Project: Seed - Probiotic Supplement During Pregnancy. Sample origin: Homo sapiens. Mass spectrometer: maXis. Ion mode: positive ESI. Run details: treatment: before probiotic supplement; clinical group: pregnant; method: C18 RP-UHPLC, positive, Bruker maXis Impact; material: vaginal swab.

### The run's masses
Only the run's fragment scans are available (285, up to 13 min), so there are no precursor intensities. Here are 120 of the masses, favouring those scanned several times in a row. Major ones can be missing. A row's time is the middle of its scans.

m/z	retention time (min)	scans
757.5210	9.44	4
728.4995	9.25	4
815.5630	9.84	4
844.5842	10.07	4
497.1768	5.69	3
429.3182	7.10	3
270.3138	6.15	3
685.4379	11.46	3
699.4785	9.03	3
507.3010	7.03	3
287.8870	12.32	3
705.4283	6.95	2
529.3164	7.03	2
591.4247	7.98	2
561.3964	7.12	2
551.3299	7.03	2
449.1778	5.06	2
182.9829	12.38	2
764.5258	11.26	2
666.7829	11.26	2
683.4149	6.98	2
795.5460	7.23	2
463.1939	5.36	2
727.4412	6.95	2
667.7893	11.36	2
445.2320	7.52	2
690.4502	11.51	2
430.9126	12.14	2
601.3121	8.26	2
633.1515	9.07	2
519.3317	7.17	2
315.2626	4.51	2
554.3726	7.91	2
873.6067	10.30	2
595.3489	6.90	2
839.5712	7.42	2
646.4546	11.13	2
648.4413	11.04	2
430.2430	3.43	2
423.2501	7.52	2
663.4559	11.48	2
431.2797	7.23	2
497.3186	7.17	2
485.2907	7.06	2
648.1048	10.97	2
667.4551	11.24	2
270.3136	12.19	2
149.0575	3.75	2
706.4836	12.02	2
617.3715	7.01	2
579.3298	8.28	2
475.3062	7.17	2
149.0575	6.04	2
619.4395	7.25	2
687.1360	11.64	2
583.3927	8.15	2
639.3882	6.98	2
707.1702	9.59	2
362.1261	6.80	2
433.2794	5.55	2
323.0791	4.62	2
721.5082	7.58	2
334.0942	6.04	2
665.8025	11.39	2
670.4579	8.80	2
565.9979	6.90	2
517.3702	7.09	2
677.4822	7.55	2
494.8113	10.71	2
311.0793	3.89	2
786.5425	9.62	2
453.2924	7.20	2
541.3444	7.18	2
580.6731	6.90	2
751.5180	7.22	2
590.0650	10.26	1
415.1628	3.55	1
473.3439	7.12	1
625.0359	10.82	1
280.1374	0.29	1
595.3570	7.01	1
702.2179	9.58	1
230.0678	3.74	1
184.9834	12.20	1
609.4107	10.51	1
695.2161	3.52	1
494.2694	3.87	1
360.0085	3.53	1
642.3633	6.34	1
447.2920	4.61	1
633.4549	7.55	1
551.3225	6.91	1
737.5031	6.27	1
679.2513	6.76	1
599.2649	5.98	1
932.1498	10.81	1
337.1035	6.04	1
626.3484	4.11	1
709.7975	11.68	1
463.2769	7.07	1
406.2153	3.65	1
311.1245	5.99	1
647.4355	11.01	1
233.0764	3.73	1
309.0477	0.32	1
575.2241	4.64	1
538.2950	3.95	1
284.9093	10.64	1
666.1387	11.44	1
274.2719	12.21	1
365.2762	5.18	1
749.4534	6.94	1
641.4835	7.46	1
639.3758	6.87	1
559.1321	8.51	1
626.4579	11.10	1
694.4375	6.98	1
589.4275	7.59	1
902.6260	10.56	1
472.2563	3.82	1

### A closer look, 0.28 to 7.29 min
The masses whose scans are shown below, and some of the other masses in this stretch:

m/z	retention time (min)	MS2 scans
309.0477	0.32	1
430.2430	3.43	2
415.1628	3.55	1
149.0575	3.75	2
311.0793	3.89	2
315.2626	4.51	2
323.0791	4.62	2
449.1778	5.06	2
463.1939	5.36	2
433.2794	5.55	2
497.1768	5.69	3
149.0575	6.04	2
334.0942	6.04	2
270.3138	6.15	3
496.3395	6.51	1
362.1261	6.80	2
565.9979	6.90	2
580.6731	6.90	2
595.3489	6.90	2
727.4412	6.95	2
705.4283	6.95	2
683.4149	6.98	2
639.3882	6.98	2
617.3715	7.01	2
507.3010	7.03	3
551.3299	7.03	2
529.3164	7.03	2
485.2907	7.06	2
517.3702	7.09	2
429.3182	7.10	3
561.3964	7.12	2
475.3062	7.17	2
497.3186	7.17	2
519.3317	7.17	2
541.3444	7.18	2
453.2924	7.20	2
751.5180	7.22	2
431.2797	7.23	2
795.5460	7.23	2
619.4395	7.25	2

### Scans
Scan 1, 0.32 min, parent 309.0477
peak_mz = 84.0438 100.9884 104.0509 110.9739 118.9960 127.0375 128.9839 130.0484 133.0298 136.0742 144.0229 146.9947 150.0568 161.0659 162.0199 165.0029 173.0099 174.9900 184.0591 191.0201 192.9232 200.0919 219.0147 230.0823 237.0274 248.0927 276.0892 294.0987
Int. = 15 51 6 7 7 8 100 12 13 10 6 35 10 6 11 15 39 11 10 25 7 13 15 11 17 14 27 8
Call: Probably not a sample metabolite as such: calcium adduct ion, CaC9H17O9+. A better scan would help confirm this. Estimated probability 0.62.

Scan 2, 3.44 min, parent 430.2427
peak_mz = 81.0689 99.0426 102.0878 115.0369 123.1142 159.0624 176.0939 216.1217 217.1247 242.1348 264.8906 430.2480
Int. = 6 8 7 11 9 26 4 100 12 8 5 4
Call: Ion C21H36NO8+, likely [M+H]+ of C21H35NO8; structure open. A better scan would help confirm this. Estimated probability 0.73.
Candidates for C21H35NO8 [M+H]+, with the chance of each: 0.25 COC(=O)CCC(=O)OCCN1C(C)(C)CC(OC(=O)CCC(=O)OC)CC1(C)C; 0.05 CC1(C)CC(OC(=O)CCCC(=O)O)CC(C)(C)N1CCOC(=O)CCCC(=O)O (in silico); 0.70 something else
Peaks: 430.2480: precursor; 216.1217: C10H18NO4+; 176.0939: C7H14NO4+; 99.0426: C5H7O2+; 81.0689: C6H9+

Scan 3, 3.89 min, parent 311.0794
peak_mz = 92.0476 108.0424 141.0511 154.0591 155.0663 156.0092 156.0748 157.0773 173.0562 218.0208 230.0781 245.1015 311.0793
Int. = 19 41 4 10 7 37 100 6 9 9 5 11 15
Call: Tentative composition C12H15N4O4S+. A better scan would help confirm this.

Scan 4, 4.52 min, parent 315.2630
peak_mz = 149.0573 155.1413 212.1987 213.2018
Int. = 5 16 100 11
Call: [M+H]+ of C17H34N2O3; best candidate, uncertain: 2-[3-(decanoylamino)propyl-dimethylazaniumyl]acetate, CCCCCCCCCC(=O)NCCC[N+](C)(C)CC(=O)[O-]. Estimated probability 0.53.
Candidates for C17H34N2O3 [M+H]+, with the chance of each: 0.53 2-[3-(decanoylamino)propyl-dimethylazaniumyl]acetate, CCCCCCCCCC(=O)NCCC[N+](C)(C)CC(=O)[O-]; 0.47 something else
Peaks: 212.1987: C13H26NO+

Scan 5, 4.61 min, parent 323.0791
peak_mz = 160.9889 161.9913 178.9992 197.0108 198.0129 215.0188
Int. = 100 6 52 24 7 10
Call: Likely metal adduct ion. Estimated probability 0.71.

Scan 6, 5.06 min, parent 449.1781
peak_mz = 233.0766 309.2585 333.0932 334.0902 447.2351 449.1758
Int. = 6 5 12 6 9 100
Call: Tentative composition C21H30NaO9+. A better scan would help confirm this.

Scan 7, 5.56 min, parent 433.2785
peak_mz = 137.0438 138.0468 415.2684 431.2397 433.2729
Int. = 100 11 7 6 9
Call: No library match. Formula candidates: C26H41O3S+ 0.12.

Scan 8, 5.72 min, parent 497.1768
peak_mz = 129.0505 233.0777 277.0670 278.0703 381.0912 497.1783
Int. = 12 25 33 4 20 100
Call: Ion C25H30NaO9+, likely [M+Na]+ of C25H30O9; structure open. Estimated probability 0.89. Likely class: Benzene and substituted derivatives.
Peaks: 497.1783: precursor; 381.0912: C19H18NaO7+; 277.0670: C12H14NaO6+; 233.0777: C11H14NaO4+

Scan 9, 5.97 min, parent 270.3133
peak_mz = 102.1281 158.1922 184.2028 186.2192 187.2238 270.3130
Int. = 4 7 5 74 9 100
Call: Composition C18H40N+; not identified further. A better scan would help confirm this.

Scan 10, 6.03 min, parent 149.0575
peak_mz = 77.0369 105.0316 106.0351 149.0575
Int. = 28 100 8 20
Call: Composition C7H10NaO2+; not identified further. May be an in-source fragment. Estimated probability 0.91.
Peaks: 149.0575: precursor; 105.0316: C5H6NaO+ (C2H4O lost)

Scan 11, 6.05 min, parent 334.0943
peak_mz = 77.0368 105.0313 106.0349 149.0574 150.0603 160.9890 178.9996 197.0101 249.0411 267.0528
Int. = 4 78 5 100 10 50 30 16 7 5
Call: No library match. Formula candidates: C11H21NNaO7S+ 0.23.

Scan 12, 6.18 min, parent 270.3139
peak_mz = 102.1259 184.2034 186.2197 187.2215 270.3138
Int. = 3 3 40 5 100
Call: Composition C18H40N+; not identified further. Estimated probability 0.97. Likely class: Organonitrogen compounds. A better scan would help confirm this.
Peaks: 270.3138: precursor; 186.2197: C12H28N+ (C6H12 lost)

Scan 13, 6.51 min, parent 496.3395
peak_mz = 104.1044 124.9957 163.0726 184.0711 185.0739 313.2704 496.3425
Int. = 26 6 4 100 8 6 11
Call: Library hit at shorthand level: LPC 16:0 | C24H51NO7P | [M]+. Branching and the place of the chain on the backbone are not determined. Belongs to lysophosphatidylcholine.

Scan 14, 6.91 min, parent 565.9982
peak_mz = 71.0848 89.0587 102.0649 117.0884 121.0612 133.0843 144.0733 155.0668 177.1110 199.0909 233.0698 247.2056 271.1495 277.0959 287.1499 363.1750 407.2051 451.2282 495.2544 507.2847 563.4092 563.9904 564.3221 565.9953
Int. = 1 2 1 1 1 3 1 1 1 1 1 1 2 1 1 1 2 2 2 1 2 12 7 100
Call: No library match. No formula scored well. Small ions: 89.0587 C4H9O2+, 71.0848 C5H11+.

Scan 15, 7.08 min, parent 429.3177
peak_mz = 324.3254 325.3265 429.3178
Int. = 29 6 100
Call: Tentative composition C24H45O6+. A better scan would help confirm this.

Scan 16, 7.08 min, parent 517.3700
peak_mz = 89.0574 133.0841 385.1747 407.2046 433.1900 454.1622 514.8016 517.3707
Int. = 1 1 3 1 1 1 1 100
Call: Tentative composition C26H54NaO8+. A better scan would help confirm this.

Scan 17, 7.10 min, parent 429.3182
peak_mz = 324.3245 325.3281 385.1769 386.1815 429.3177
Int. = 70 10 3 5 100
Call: Tentative composition C24H45O6+. A better scan would help confirm this.

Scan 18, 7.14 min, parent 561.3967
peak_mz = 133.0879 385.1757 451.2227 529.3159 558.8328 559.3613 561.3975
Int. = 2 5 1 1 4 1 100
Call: Tentative composition C28H58NaO9+. A better scan would help confirm this.

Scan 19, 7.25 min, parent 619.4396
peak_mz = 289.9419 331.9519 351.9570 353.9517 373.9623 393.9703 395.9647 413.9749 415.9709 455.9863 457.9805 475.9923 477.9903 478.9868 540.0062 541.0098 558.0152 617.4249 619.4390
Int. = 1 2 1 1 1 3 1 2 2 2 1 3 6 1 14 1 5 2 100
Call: Composition C31H64NaO10+; not identified further. This ion alone may not settle the call.

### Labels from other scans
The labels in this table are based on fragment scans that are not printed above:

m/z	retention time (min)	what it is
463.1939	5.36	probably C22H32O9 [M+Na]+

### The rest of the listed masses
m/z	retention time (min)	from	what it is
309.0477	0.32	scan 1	probably a calcium adduct ion
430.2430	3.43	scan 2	probably C21H35NO8 [M+H]+
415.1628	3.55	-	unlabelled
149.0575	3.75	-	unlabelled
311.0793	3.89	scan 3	tentatively C12H15N4O4S+
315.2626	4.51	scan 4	tentatively 2-[3-(decanoylamino)propyl-dimethylazaniumyl]acetate, C17H34N2O3 [M+H]+, usually a lab contaminant
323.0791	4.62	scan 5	probably a metal adduct ion
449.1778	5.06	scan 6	tentatively C21H30NaO9+
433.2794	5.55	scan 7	unlabelled
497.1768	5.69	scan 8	probably C25H30O9 [M+Na]+
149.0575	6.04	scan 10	probably C7H10NaO2+
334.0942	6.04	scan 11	unlabelled
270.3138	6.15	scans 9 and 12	probably C18H40N+
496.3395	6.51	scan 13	putatively LPC 16:0, C24H51NO7P [M]+
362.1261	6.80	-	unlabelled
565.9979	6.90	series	likely a PEG-type polymer or detergent, in a series with steps of C2H4O
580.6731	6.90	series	likely a PEG-type polymer or detergent, in a series with steps of C2H4O
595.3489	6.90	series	likely a PEG-type polymer or detergent, in a series with steps of C2H4O
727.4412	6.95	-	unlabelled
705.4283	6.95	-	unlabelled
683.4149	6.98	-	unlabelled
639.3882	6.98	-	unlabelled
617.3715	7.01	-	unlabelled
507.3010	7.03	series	likely a PEG-type polymer or detergent, in a series with steps of C2H4O
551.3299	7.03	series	likely a PEG-type polymer or detergent, in a series with steps of C2H4O
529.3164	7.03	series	likely a PEG-type polymer or detergent, in a series with steps of C2H4O
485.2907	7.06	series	likely a PEG-type polymer or detergent, in a series with steps of C2H4O
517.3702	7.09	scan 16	tentatively C26H54NaO8+, in a PEG-type series, so probably a contaminant
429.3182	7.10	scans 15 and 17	tentatively C24H45O6+, in a PEG-type series, so probably a contaminant
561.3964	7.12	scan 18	tentatively C28H58NaO9+, in a PEG-type series, so probably a contaminant
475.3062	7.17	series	likely a PEG-type polymer or detergent, in a series with steps of C2H4O
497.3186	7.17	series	likely a PEG-type polymer or detergent, in a series with steps of C2H4O
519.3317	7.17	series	likely a PEG-type polymer or detergent, in a series with steps of C2H4O
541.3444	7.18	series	likely a PEG-type polymer or detergent, in a series with steps of C2H4O
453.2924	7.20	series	likely a PEG-type polymer or detergent, in a series with steps of C2H4O
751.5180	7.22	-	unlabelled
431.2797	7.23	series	likely a PEG-type polymer or detergent, in a series with steps of C2H4O
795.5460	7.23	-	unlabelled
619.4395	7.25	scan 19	probably C31H64NaO10+